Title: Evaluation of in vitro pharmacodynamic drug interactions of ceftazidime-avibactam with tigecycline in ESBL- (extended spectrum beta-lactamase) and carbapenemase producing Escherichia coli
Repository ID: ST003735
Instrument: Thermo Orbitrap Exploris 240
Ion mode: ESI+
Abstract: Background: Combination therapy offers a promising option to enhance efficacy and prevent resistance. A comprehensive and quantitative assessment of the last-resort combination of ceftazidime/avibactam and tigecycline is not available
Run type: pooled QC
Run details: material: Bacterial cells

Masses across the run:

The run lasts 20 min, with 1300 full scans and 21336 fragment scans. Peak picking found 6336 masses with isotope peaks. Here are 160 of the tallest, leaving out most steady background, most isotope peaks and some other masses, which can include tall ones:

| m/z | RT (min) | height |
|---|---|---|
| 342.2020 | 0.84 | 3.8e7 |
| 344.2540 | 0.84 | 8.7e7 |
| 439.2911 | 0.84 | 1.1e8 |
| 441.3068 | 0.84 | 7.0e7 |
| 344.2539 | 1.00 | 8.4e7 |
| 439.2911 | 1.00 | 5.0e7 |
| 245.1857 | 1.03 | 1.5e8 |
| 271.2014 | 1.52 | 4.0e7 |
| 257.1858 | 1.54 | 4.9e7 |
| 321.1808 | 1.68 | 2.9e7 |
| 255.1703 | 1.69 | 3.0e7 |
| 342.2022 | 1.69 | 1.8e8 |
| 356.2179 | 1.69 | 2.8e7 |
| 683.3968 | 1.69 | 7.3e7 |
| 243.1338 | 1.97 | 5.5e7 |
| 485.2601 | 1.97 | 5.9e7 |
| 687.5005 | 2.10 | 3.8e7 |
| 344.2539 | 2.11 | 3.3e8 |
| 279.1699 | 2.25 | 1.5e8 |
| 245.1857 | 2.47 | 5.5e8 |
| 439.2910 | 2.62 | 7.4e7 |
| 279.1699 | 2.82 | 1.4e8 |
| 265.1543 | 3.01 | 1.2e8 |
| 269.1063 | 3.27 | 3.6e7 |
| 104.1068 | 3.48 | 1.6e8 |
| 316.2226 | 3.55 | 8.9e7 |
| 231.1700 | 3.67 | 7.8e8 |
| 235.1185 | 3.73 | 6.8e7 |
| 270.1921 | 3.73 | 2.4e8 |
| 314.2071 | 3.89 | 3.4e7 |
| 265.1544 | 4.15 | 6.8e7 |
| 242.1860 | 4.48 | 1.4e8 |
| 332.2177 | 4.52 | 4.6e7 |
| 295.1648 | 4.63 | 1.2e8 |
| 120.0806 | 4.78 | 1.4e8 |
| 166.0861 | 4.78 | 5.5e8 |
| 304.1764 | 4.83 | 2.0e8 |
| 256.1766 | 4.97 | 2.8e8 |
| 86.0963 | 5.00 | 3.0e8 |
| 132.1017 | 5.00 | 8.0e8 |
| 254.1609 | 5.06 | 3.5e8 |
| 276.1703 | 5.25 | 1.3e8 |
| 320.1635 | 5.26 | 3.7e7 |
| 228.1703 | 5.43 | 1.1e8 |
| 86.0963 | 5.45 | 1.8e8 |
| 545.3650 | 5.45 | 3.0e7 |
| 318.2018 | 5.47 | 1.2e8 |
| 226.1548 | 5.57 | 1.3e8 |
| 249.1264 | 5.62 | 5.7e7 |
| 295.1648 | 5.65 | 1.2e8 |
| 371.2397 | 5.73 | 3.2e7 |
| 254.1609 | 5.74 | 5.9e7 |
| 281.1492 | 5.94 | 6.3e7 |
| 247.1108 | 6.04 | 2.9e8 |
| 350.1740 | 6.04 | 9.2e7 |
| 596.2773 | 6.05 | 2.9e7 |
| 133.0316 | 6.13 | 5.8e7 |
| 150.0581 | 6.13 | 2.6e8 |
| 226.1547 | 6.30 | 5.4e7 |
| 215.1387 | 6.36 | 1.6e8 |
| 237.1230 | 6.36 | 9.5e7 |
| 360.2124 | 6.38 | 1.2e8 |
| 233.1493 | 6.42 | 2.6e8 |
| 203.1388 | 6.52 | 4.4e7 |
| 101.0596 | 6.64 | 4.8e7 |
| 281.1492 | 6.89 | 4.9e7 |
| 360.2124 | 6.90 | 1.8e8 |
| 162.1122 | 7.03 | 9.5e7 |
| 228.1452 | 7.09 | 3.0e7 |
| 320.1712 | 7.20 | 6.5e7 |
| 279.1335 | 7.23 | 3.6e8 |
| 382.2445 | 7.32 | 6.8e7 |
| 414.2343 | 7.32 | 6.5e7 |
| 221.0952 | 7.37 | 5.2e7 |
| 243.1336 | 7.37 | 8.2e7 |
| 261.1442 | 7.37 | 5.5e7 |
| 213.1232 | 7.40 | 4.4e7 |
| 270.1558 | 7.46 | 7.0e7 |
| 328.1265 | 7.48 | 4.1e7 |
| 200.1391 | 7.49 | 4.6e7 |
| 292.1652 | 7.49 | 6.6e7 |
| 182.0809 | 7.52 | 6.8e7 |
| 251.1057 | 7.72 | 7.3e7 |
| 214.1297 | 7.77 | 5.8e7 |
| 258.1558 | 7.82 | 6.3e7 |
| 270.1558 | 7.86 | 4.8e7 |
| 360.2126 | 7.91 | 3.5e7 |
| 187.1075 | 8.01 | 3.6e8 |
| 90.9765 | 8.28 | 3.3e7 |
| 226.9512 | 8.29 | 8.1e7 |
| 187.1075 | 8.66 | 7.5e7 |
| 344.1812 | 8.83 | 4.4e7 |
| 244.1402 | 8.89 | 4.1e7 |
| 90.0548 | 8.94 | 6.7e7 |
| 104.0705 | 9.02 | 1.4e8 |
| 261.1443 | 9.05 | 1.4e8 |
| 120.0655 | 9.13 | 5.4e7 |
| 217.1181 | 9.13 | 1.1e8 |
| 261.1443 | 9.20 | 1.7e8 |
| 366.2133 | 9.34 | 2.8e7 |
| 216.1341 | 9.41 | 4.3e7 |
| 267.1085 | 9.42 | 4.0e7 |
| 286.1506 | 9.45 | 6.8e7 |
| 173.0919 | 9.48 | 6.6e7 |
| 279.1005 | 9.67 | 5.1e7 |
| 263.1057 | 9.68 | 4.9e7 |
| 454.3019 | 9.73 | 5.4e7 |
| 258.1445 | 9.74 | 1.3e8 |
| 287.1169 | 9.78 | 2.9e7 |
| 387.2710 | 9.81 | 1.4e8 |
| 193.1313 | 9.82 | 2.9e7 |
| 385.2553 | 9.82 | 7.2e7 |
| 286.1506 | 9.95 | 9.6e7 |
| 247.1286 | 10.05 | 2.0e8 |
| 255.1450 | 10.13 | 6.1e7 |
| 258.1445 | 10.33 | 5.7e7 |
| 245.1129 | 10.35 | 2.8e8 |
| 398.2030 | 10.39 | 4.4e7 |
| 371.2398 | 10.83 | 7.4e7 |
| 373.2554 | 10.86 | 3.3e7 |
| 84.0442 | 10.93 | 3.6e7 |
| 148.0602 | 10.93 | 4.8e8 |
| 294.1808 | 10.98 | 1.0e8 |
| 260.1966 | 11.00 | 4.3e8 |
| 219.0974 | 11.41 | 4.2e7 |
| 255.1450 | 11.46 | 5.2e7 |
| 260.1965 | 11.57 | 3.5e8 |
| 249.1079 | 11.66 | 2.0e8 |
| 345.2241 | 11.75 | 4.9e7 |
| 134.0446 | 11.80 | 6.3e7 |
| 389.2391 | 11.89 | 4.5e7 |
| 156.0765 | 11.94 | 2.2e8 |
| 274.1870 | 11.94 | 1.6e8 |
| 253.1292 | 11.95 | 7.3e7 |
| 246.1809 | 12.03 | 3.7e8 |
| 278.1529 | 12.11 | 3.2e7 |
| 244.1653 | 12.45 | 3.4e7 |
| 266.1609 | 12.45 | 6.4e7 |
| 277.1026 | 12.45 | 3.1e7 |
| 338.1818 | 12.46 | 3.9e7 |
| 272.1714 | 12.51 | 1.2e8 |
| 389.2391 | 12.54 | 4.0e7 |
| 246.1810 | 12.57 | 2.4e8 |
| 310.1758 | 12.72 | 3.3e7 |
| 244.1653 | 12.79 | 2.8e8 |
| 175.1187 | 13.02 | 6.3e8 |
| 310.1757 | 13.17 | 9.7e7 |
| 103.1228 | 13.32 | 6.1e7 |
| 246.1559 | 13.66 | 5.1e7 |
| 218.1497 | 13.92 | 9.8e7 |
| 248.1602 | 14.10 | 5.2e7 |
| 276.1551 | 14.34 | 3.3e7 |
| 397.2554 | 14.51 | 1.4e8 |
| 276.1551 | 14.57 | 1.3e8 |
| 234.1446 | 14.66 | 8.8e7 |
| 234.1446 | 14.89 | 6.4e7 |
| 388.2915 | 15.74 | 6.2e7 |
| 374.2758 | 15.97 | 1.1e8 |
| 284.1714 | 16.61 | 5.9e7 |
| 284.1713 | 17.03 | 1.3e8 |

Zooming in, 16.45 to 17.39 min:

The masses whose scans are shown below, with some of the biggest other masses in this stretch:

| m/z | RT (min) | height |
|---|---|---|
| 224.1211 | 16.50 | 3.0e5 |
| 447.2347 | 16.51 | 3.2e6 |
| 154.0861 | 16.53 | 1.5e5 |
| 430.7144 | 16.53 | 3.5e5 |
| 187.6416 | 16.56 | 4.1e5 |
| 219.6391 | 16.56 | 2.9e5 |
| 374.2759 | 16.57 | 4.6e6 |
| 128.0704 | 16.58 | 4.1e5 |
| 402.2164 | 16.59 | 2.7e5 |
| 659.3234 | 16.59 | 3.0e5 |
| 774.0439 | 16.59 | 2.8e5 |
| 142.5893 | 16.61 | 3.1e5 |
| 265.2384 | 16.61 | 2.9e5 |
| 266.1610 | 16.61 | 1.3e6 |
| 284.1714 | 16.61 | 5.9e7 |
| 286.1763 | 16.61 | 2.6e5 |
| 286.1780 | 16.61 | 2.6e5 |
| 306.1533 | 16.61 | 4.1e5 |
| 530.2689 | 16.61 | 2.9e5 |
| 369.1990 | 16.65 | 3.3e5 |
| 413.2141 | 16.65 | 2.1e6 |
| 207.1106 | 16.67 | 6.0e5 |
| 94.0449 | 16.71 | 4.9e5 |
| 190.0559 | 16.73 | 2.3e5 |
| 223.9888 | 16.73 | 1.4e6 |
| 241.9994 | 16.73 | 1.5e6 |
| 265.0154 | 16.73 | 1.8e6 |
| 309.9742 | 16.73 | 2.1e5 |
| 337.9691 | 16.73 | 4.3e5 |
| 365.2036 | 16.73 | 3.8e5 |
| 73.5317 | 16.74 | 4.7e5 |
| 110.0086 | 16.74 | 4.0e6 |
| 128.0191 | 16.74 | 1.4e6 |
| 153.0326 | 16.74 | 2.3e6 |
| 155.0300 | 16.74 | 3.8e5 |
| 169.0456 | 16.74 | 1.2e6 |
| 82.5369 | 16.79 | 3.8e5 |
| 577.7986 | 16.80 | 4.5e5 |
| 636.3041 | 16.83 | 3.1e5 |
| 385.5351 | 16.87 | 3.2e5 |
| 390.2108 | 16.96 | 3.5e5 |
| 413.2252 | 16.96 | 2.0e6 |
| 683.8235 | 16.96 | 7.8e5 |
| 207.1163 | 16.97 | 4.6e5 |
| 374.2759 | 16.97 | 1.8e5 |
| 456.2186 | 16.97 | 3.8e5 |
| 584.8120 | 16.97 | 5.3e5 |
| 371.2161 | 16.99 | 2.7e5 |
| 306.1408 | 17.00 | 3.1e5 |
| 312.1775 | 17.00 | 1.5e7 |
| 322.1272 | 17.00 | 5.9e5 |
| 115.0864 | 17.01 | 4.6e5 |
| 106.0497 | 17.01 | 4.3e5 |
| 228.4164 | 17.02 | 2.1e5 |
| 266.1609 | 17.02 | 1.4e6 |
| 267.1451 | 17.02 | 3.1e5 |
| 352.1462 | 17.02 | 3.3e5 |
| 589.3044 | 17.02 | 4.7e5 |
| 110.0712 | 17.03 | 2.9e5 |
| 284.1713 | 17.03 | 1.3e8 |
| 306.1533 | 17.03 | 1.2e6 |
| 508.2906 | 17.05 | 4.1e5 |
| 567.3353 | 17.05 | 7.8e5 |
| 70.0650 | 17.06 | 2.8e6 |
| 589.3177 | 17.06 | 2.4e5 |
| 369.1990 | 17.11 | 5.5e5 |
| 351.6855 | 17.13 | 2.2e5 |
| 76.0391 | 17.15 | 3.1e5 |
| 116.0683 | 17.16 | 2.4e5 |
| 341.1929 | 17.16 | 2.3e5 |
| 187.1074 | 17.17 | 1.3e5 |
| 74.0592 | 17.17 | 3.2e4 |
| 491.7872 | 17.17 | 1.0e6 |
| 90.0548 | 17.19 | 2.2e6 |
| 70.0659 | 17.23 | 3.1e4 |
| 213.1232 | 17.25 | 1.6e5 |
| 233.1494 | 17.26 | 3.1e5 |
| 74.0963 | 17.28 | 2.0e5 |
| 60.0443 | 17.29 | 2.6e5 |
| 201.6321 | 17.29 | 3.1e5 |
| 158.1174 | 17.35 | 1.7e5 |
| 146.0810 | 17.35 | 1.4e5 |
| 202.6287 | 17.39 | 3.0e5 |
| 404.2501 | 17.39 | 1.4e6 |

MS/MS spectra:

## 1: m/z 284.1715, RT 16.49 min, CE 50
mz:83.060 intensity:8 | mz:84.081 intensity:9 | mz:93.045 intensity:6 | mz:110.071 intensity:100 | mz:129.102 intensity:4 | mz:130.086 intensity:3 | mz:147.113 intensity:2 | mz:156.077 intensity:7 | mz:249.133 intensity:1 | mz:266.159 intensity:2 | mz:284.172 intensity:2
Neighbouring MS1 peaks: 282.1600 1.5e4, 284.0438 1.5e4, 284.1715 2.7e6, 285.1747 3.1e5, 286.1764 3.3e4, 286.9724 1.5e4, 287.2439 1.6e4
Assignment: [M+H]+ of C12H21N5O3; a weak lead is Histidinyl-Lysine, NCCCCC(NC(=O)C(N)Cc1c[nH]cn1)C(=O)O or something close to it. Confidence 0.51. Likely class: Carboxylic acids and derivatives.
Candidates for C12H21N5O3 [M+H]+, with the chance of each:
- Histidinyl-Lysine, NCCCCC(NC(=O)C(N)Cc1c[nH]cn1)C(=O)O: 0.33
- lysylhistidine, NCCCCC(N)C(=O)NC(Cc1cnc[nH]1)C(=O)O: 0.14
- not listed: 0.53
Peak assignments:
- 83.060: C4H7N2+
- 84.081: C5H10N+
- 93.045: C5H5N2+ (C7H17N3O3 lost)
- 110.071: C5H8N3+ (C7H14N2O3 lost)
- 156.077: C6H10N3O2+ (C6H12N2O lost)
- 284.172: C12H22N5O3+ precursor

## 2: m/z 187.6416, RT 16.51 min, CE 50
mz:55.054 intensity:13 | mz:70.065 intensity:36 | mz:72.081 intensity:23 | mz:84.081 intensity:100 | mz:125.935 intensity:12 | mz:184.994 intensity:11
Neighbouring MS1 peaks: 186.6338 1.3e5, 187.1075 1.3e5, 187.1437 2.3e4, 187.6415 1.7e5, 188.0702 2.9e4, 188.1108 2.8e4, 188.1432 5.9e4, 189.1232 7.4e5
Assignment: No confident match or formula.

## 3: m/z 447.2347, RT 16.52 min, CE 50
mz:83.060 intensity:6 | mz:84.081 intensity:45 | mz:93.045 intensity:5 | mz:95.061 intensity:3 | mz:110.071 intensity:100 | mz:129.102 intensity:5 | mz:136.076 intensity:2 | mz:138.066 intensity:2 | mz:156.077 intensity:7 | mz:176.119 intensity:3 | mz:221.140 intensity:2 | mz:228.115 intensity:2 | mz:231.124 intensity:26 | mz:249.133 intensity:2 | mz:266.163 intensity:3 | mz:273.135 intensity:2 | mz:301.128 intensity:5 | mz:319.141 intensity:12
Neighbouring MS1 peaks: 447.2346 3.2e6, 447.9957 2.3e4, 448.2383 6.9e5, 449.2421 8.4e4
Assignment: Likely NCCCCC(N)C(=O)NC(Cc1cnc[nH]1)C(=O)NC(Cc1ccc(O)cc1)C(=O)O or a close isomer (C21H30N6O5, [M+H]+). Confidence 0.73. Likely class: Polypeptides.
Peak assignments:
- 83.060: C4H7N2+
- 84.081: C5H10N+
- 93.045: C5H5N2+
- 110.071: C5H8N3+
- 129.102: C6H13N2O+
- 156.077: C6H10N3O2+
- 231.124: C12H15N4O+
- 301.128: C15H17N4O3+ (C6H14N2O2 lost)
- 319.141: C15H19N4O4+ (C6H12N2O lost)

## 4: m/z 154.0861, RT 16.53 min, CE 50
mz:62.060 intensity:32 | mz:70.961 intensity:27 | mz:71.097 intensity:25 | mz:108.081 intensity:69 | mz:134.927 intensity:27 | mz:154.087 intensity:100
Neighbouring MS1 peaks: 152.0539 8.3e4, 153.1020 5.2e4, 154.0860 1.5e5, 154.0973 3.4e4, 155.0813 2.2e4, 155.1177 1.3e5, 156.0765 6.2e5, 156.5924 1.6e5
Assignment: C8H12NO2+; most likely C8H11NO2 as [M+H]+. No structure assigned. Confidence 0.79.
Peak assignments:
- 62.060: C2H8NO+ (C6H4O lost)
- 108.081: C7H10N+ (CH2O2 lost)
- 154.087: C8H12NO2+ precursor

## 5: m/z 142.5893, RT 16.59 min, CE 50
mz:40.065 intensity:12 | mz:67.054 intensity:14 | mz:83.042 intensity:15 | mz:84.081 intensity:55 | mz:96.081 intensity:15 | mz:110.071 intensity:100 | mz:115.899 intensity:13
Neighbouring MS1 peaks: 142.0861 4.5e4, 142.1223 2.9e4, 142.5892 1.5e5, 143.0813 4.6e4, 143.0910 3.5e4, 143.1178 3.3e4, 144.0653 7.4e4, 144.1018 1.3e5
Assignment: No annotation.

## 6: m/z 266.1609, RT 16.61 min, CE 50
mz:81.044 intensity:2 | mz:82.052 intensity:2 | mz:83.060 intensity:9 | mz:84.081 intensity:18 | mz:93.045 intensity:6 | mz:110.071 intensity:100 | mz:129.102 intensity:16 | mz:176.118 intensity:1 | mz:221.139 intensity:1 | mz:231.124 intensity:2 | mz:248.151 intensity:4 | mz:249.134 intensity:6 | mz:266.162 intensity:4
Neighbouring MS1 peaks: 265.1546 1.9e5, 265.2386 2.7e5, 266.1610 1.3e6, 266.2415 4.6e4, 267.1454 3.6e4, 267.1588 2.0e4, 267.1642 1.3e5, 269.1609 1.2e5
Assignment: Appears at about the same time as scan 1, and together they fit one molecule, C12H21N5O3, as [M+H]+ there and [M+H-H2O]+ here. The ion is then C12H20N5O2+.
Peak assignments:
- 83.060: C4H7N2+ (C8H13N3O2 lost)
- 84.081: C5H10N+ (C7H10N4O2 lost)
- 93.045: C5H5N2+ (C7H15N3O2 lost)
- 110.071: C5H8N3+ (C7H12N2O2 lost)
- 129.102: C6H13N2O+ (C6H7N3O lost)
- 249.134: C12H17N4O2+ (NH3 lost)
- 266.162: C12H20N5O2+ precursor

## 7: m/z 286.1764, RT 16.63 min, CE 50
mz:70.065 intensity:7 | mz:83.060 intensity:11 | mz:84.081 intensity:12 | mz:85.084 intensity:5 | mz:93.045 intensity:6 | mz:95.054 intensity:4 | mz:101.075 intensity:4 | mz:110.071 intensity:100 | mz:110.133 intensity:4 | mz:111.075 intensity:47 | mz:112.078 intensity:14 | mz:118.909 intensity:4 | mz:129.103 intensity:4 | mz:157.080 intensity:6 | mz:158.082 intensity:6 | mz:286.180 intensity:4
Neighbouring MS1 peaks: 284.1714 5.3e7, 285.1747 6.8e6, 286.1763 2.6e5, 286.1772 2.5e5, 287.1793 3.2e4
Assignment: By mass alone: 110.071 C5H8N3+, 93.045 C5H5N2+, 84.081 C5H10N+, 83.060 C4H7N2+, 70.065 C4H8N+. Possible markers: 110.071 (histidine immonium).

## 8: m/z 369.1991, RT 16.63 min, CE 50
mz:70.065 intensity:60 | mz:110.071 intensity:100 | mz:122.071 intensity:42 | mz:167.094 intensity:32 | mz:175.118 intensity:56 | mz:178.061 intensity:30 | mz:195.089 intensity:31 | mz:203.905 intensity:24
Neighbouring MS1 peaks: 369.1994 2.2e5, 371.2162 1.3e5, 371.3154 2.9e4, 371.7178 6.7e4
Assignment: Ion formula C14H25N8O4+; adduct and structure open. Confidence 0.98. Likely class: Polypeptides.
Peak assignments:
- 70.065: C4H8N+
- 110.071: C5H8N3+
- 122.071: C6H8N3+
- 167.094: C9H13NO2+•
- 175.118: C6H15N4O2+ (C8H10N4O2 lost)
- 178.061: C8H8N3O2+ (C6H17N5O2 lost)

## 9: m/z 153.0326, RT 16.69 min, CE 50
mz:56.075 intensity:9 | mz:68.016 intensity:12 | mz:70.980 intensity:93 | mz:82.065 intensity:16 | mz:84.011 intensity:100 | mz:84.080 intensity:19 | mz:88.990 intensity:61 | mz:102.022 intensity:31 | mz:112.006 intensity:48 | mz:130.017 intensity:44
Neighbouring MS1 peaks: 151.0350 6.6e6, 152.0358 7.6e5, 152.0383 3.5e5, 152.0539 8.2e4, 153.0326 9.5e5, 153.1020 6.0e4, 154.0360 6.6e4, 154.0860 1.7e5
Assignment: No confident match or formula.

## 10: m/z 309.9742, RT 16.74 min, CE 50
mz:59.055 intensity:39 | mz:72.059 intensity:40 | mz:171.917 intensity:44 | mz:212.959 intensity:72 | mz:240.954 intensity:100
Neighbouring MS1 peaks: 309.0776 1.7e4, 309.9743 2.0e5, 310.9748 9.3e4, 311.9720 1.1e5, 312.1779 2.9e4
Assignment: Reads as inorganic or metal-containing ion. Confidence 0.65.

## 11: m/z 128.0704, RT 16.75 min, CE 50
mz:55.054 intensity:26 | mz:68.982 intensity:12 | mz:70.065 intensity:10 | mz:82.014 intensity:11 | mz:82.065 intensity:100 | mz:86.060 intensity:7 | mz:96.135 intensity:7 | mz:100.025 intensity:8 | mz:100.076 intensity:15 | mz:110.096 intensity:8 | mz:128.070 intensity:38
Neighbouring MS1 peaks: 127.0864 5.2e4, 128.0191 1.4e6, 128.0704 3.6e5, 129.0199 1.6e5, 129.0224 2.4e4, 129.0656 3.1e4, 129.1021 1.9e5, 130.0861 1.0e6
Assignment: C6H10NO2+; most likely C6H9NO2 as [M+H]+. No structure assigned. Confidence 0.82. The spectrum may be mixed.
Candidates for C6H9NO2 [M+H]+, with the chance of each:
- 2,3,4,5-tetrahydropyridine-2-carboxylic acid, O=C(O)C1CCCC=N1: 0.15
- not listed: 0.85
Peak assignments:
- 55.054: C4H7+ (C2H3NO2 lost)
- 70.065: C4H8N+ (C2H2O2 lost)
- 82.065: C5H8N+ (CH2O2 lost)
- 86.060: C4H8NO+ (C2H2O lost)
- 100.076: C5H10NO+ (CO lost)
- 128.070: C6H10NO2+ precursor

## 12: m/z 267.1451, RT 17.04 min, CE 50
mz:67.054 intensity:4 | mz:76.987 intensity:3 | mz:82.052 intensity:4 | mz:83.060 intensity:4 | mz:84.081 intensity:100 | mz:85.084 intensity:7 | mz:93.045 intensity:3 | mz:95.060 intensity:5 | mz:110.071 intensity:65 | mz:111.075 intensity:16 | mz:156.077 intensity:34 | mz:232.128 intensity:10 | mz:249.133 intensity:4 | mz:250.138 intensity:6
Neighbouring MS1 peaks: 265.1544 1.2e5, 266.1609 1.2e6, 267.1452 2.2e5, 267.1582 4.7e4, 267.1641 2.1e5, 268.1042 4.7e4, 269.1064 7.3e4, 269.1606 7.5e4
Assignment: C12H19N4O3+; most likely C12H18N4O3 as [M+H]+. No structure assigned. Confidence 0.95. Likely class: Carboxylic acids and derivatives.
Candidates for C12H18N4O3 [M+H]+, with the chance of each:
- O=C(O)C(Cc1cnc[nH]1)NC(=O)C1CCCCN1 (in silico): 0.19
- not listed: 0.81
Peak assignments:
- 67.054: C5H7+
- 83.060: C4H7N2+ (C8H12N2O3 lost)
- 84.081: C5H10N+ (C7H9N3O3 lost)
- 95.060: C5H7N2+ (C7H12N2O3 lost)
- 110.071: C5H8N3+ (C7H11NO3 lost)
- 156.077: C6H10N3O2+ (C6H9NO lost)

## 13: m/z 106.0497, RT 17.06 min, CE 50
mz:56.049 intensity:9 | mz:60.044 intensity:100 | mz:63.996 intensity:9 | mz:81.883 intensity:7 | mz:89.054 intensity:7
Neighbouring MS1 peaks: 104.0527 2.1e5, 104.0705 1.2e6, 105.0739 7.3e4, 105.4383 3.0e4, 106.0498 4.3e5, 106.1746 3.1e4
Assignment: C3H8NO3+; most likely C3H7NO3 as [M+H]+. No structure assigned. Confidence 0.90. Likely class: Carboxylic acids and derivatives.
Candidates for C3H7NO3 [M+H]+, with the chance of each:
- SERINE, NC(CO)C(=O)O: 0.43
- not listed: 0.57
Peak assignments:
- 60.044: C2H6NO+ (CH2O2 lost)

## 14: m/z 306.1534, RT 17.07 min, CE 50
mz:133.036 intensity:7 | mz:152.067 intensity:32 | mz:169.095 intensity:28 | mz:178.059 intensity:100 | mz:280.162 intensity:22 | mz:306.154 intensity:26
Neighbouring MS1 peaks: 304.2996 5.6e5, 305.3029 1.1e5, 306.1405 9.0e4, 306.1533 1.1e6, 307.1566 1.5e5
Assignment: C12H21N5NaO3+; most likely C12H21N5O3 as [M+Na]+. No structure assigned. Confidence 0.98. Likely class: Carboxylic acids and derivatives.
Candidates for C12H21N5O3 [M+Na]+, with the chance of each:
- lysylhistidine, NCCCCC(N)C(=O)NC(Cc1cnc[nH]1)C(=O)O: 0.09
- Histidinyl-Lysine, NCCCCC(NC(=O)C(N)Cc1c[nH]cn1)C(=O)O: 0.05
- not listed: 0.86
Peak assignments:
- 169.095: C6H14N2NaO2+ (C6H7N3O lost)
- 178.059: C6H9N3NaO2+ (C6H12N2O lost)
- 306.154: C12H21N5NaO3+ precursor

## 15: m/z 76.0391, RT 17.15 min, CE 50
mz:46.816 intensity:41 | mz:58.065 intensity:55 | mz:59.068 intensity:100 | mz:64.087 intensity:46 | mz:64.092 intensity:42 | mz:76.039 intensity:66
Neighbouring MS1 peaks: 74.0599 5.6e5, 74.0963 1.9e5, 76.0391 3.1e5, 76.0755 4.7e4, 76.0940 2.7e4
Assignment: Tentative composition C2H6NO2+. Much of the strong signal is not assigned to this ion.

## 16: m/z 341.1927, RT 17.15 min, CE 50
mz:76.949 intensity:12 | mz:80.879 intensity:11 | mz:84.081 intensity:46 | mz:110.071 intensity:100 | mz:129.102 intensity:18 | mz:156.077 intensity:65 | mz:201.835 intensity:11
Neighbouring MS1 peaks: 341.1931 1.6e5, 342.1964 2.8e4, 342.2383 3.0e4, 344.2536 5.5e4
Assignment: C14H25N6O4+; most likely C14H24N6O4 as [M+H]+. No structure assigned. Confidence 0.99. Likely class: Polypeptides.
Peak assignments:
- 84.081: C5H10N+
- 110.071: C5H8N3+
- 129.102: C6H13N2O+
- 156.077: C6H10N3O2+ (C8H15N3O2 lost)

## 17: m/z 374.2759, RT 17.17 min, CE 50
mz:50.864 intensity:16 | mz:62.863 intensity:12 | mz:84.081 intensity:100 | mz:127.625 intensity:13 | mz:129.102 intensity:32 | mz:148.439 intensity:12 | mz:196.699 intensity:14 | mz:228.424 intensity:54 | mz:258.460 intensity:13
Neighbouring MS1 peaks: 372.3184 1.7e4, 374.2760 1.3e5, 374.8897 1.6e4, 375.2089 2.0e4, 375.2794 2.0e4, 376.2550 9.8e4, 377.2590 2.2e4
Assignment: C17H36N5O4+; most likely C17H35N5O4 as [M+H]+. No structure assigned. Much of the strong signal is not assigned to this ion.

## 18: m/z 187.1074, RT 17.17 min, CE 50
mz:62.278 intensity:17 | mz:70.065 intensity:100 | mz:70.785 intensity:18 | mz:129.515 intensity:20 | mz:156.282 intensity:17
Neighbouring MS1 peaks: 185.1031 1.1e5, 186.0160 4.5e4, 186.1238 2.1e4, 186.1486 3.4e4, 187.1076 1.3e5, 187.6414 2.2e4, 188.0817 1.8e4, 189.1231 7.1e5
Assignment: Ion formula C8H15N2O3+; adduct and structure open. This scan alone may not settle the call. Confidence 0.96.
Candidates for C8H14N2O3 [M+H]+, with the chance of each:
- Alanyl-proline, CC(N)C(=O)N1CCCC1C(=O)O: 0.11
- Methyl prolylglycinate, COC(=O)CNC(=O)C1CCCN1: 0.05
- not listed: 0.84
Peak assignments:
- 70.065: C4H8N+ (C4H7NO3 lost)

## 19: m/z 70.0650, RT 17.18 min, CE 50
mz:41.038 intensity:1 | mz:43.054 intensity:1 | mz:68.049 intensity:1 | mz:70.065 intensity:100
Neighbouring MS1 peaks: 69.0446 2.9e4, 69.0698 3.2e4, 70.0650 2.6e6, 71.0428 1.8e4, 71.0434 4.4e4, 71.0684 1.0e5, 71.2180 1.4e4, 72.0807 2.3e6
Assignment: Ion formula C4H8N+; adduct and structure open. Confidence 0.99.
Peak assignments:
- 41.038: C3H5+ (CH3N lost)
- 43.054: C3H7+ (HCN lost)
- 70.065: C4H8N+ precursor

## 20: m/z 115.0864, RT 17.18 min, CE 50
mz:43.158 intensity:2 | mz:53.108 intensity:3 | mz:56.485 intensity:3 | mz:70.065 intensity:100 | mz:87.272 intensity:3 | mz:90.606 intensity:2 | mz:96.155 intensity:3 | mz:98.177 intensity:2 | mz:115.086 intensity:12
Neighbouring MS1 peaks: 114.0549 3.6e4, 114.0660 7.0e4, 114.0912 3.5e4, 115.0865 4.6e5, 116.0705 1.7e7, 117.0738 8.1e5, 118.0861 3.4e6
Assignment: Ion formula C5H11N2O+; adduct and structure open. Confidence 0.98. Likely class: Carboxylic acids and derivatives. This scan alone may not settle the call.
Peak assignments:
- 70.065: C4H8N+ (CH3NO lost)
- 115.086: C5H11N2O+ precursor

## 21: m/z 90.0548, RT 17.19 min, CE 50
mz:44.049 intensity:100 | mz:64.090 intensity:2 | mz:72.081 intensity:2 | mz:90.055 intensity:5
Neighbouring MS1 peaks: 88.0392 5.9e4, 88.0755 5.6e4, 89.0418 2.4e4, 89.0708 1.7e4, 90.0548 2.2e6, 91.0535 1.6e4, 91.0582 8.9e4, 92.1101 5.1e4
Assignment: C3H8NO2+; most likely C3H7NO2 as [M+H]+. No structure assigned. Confidence 0.76.
Candidates for C3H7NO2 [M+H]+, with the chance of each:
- Alanine, CC(N)C(=O)O: 0.34
- beta-Alanine, NCCC(=O)O: 0.04
- Sarcosine, CNCC(=O)O: 0.04
- not listed: 0.58
Peak assignments:
- 44.049: C2H6N+ (CH2O2 lost)
- 90.055: C3H8NO2+ precursor

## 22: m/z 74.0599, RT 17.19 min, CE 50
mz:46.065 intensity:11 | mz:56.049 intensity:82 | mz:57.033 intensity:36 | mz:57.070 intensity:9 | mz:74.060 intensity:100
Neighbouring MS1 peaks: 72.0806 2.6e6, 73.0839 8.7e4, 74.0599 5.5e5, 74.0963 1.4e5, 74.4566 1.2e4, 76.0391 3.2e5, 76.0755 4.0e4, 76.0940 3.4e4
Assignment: C3H8NO+; most likely C3H7NO as [M+H]+. No structure assigned. Confidence 0.89.
Candidates for C3H7NO [M+H]+, with the chance of each:
- Aminoacetone, CC(=O)CN: 0.39
- Propanamide, CCC(N)=O: 0.09
- 2-aminoprop-2-en-1-ol, C=C(N)CO: 0.03
- not listed: 0.49
Peak assignments:
- 46.065: C2H8N+ (CO lost)
- 56.049: C3H6N+ (H2O lost)
- 57.033: C3H5O+ (NH3 lost)
- 74.060: C3H8NO+ precursor

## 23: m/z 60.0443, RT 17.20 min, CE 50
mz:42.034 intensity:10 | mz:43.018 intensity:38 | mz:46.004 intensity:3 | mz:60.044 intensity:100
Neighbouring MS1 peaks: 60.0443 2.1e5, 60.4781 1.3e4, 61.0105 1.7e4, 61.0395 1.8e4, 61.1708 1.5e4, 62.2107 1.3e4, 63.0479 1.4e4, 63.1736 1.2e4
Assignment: Ion formula C2H6NO+; adduct and structure open. Confidence 0.99.
Peak assignments:
- 42.034: C2H4N+ (H2O lost)
- 43.018: C2H3O+ (NH3 lost)
- 60.044: C2H6NO+ precursor

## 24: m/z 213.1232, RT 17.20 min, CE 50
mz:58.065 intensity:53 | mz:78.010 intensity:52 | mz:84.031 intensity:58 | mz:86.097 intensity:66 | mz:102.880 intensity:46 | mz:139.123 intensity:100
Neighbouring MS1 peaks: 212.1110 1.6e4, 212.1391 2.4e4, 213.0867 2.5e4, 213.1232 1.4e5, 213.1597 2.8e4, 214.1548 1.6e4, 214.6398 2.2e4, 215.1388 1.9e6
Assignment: Tentative composition C10H17N2O3+. Confidence 0.68.
Peak assignments:
- 58.065: C3H8N+ (C7H9NO3 lost)
- 86.097: C5H12N+ (C5H5NO3 lost)
- 139.123: C8H15N2+ (C2H2O3 lost)

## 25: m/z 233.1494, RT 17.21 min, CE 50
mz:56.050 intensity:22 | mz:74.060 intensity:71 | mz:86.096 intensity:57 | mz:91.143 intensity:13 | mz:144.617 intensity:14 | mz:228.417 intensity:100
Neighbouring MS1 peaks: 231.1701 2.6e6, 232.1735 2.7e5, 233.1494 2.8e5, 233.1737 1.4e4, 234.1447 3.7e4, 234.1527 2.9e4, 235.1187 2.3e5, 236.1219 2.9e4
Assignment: C10H21N2O4+; most likely C10H20N2O4 as [M+H]+. No structure assigned. Confidence 0.99. Likely class: Carboxylic acids and derivatives.
Candidates for C10H20N2O4 [M+H]+, with the chance of each:
- Threonylleucine, CC(C)CC(NC(=O)C(N)C(C)O)C(=O)O: 0.11
- Thr-Ile, CCC(C)C(NC(=O)C(N)C(C)O)C(=O)O: 0.05
- not listed: 0.84
Peak assignments:
- 56.050: C3H6N+ (C7H15NO4 lost)
- 74.060: C3H8NO+ (C7H13NO3 lost)
- 86.096: C5H12N+ (C5H9NO4 lost)

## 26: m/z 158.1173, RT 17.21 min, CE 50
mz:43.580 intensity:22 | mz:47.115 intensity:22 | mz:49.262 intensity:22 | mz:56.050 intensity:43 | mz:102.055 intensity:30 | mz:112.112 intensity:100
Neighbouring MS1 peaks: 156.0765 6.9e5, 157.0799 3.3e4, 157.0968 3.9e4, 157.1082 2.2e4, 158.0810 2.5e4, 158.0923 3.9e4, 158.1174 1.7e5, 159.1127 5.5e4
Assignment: C8H16NO2+; most likely C8H15NO2 as [M+H]+. No structure assigned. Confidence 0.91. Likely class: Carboxylic acids and derivatives.
Peak assignments:
- 56.050: C3H6N+ (C5H10O2 lost)
- 102.055: C4H8NO2+ (C4H8 lost)
- 112.112: C7H14N+ (CH2O2 lost)

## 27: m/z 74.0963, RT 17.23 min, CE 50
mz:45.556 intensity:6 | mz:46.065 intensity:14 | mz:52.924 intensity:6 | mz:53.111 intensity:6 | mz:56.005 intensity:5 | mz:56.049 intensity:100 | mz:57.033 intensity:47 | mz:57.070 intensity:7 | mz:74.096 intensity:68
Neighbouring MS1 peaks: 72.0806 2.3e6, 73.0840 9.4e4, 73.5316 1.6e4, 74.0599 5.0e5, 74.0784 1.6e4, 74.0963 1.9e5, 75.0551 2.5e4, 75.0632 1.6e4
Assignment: C4H12N+; most likely C4H11N as [M+H]+. No structure assigned. The spectrum may be mixed.

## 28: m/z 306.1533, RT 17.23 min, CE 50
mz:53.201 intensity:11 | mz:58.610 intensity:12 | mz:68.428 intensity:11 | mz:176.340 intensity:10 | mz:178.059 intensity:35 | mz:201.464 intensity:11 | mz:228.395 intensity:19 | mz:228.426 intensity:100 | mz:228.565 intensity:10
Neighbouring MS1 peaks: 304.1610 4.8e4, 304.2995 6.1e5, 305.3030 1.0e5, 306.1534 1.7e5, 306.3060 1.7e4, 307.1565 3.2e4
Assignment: Ion formula C12H21N5NaO3+; adduct and structure open. This ion alone may not settle the call. Much of the strong signal is not assigned to this ion.

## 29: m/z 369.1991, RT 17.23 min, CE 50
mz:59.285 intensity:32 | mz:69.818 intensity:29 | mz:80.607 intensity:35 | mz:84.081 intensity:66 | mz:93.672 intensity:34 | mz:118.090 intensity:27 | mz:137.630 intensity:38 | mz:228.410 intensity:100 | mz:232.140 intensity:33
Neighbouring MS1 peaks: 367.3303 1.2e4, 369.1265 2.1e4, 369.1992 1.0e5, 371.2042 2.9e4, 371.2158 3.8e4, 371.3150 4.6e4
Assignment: Ion formula C14H25N8O4+; adduct and structure open. This scan alone may not settle the call. Much of the strong signal is not assigned to this ion.

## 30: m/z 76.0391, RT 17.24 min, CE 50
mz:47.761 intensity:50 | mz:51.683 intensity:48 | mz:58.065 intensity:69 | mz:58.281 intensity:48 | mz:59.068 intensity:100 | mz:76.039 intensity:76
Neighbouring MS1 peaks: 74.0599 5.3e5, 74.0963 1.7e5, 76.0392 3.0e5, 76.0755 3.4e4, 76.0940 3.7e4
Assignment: Tentative composition C2H6NO2+. Much of the strong signal is not assigned to this ion.

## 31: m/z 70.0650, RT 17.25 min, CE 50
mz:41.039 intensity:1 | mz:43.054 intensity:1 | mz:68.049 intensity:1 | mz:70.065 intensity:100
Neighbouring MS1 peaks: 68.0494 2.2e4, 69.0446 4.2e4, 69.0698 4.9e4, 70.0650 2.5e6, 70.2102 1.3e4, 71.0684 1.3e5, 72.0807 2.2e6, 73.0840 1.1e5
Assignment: Ion formula C4H8N+; adduct and structure open. Confidence 0.99.
Peak assignments:
- 41.039: C3H5+ (CH3N lost)
- 43.054: C3H7+ (HCN lost)
- 70.065: C4H8N+ precursor

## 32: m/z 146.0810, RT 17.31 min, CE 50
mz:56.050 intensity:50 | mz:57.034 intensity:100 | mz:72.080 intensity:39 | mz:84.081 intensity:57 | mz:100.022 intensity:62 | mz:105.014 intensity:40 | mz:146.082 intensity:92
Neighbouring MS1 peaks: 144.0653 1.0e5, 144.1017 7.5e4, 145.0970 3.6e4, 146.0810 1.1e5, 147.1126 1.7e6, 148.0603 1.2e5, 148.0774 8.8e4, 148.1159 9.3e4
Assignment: Ion formula C6H12NO3+; adduct and structure open. Confidence 0.99.
Peak assignments:
- 56.050: C3H6N+ (C3H6O3 lost)
- 57.034: C3H5O+ (C3H7NO2 lost)
- 72.080: C4H10N+ (C2H2O3 lost)
- 84.081: C5H10N+ (CH2O3 lost)
- 146.082: C6H12NO3+ precursor

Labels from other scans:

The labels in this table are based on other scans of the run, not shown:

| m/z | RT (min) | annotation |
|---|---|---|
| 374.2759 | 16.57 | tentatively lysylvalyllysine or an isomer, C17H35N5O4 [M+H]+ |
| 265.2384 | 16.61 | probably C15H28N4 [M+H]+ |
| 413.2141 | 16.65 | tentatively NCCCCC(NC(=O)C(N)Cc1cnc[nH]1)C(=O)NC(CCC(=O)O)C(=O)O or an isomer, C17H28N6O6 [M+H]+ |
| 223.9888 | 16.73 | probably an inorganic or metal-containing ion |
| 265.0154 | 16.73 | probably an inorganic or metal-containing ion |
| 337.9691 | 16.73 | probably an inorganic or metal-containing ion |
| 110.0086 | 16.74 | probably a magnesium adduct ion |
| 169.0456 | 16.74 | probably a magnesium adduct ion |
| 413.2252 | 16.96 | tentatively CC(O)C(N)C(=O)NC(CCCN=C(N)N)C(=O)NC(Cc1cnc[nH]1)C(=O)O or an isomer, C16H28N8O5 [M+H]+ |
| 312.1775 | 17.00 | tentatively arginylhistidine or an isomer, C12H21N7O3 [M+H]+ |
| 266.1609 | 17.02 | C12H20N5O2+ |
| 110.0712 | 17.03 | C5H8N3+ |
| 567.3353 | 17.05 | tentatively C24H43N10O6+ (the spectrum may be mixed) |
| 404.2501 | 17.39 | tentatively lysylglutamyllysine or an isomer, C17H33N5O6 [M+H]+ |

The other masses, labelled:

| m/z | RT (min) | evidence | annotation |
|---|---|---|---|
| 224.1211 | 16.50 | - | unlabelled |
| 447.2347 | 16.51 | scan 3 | likely NCCCCC(N)C(=O)NC(Cc1cnc[nH]1)C(=O)NC(Cc1ccc(O)cc1)C(=O)O or an isomer, C21H30N6O5 [M+H]+ |
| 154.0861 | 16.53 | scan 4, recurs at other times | probably C8H11NO2 [M+H]+ (perhaps background, or a peak's tail) |
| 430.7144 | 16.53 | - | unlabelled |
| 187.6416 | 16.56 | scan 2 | unlabelled |
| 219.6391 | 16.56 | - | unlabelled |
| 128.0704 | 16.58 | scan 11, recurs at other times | probably C6H9NO2 [M+H]+ (the spectrum may be mixed) (perhaps background, or a peak's tail) |
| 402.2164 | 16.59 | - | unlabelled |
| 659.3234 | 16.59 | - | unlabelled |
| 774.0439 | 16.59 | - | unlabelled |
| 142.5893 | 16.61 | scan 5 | unlabelled |
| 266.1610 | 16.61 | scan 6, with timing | probably [M+H-H2O]+ of the molecule that gives 284.1714 (tentatively Histidinyl-Lysine or an isomer) |
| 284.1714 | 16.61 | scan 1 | tentatively Histidinyl-Lysine or an isomer, C12H21N5O3 [M+H]+ |
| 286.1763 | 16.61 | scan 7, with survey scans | probably an isotope peak of 284.1714 |
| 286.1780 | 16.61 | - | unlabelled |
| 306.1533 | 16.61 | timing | probably [M+Na]+ of the molecule that gives 284.1714 (tentatively Histidinyl-Lysine or an isomer) |
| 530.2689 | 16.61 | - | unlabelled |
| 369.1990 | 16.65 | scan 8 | C14H25N8O4+ |
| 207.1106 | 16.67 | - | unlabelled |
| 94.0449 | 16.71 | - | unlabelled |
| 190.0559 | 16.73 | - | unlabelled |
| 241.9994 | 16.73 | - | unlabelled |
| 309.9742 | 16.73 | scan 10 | probably an inorganic or metal-containing ion |
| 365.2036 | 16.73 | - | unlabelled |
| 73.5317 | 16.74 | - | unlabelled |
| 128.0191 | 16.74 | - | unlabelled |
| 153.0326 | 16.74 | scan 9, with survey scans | probably an isotope peak of 151.0350 |
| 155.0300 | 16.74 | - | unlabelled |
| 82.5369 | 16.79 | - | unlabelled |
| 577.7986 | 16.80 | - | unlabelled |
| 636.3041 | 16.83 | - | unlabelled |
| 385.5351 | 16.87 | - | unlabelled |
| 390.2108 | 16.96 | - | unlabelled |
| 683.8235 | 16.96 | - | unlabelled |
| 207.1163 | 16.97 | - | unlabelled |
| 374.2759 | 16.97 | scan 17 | probably C17H35N5O4 [M+H]+ (the spectrum may be mixed) |
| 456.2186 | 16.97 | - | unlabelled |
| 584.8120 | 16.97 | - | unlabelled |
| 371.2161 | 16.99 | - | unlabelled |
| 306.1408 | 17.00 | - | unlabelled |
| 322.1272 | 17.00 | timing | probably [M+K]+ of the molecule that gives 306.1533 (C12H21N5O3) |
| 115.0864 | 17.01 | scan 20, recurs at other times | probably C5H11N2O+ (perhaps background, or a peak's tail) |
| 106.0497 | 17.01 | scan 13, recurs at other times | probably C3H7NO3 [M+H]+ (perhaps background, or a peak's tail) |
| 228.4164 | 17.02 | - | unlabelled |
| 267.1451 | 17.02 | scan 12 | probably C12H18N4O3 [M+H]+ |
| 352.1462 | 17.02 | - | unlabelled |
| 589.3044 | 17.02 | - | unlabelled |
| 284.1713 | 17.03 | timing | probably [M+H]+ of the molecule that gives 306.1533 (C12H21N5O3) |
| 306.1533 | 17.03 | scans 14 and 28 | probably C12H21N5O3 [M+Na]+ |
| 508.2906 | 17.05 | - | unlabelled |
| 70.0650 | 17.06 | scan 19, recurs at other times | C4H8N+ (perhaps background, or a peak's tail) |
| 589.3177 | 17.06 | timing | probably [2M+Na]+ of the molecule that gives 306.1533 (C12H21N5O3) |
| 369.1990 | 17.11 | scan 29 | probably C14H25N8O4+ (the spectrum may be mixed) |
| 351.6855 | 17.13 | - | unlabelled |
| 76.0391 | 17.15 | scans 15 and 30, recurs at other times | tentatively C2H6NO2+ (the spectrum may be mixed) (perhaps background, or a peak's tail) |
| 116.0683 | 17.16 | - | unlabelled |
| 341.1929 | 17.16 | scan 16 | probably C14H24N6O4 [M+H]+ |
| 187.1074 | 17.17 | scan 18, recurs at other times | probably C8H15N2O3+ (perhaps background, or a peak's tail) |
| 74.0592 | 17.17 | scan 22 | probably C3H7NO [M+H]+ |
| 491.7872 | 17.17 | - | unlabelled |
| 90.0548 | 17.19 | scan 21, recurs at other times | probably C3H7NO2 [M+H]+ (perhaps background, or a peak's tail) |
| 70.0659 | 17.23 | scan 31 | C4H8N+ |
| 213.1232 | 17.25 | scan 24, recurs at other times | tentatively C10H17N2O3+ (perhaps background, or a peak's tail) |
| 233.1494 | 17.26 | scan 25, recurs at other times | probably C10H20N2O4 [M+H]+ (perhaps background, or a peak's tail) |
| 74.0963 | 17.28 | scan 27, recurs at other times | probably C4H11N [M+H]+ (the spectrum may be mixed) (perhaps background, or a peak's tail) |
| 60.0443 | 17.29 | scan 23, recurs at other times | C2H6NO+ (perhaps background, or a peak's tail) |
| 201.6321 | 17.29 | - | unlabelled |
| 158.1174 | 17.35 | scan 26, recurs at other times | probably C8H15NO2 [M+H]+ (perhaps background, or a peak's tail) |
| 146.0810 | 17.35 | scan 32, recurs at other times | C6H12NO3+ (perhaps background, or a peak's tail) |
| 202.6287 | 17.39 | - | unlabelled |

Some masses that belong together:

- At 16.61 min, 3 masses probably come from one molecule, tentatively Histidinyl-Lysine or an isomer (C12H21N5O3): 284.1714 [M+H]+, 306.1533 [M+Na]+ and 266.1610 [M+H-H2O]+.
- At 17.03 min, 4 masses probably come from one molecule, C12H21N5O3: 306.1533 [M+Na]+, 284.1713 [M+H]+, 322.1272 [M+K]+ and 589.3177 [2M+Na]+.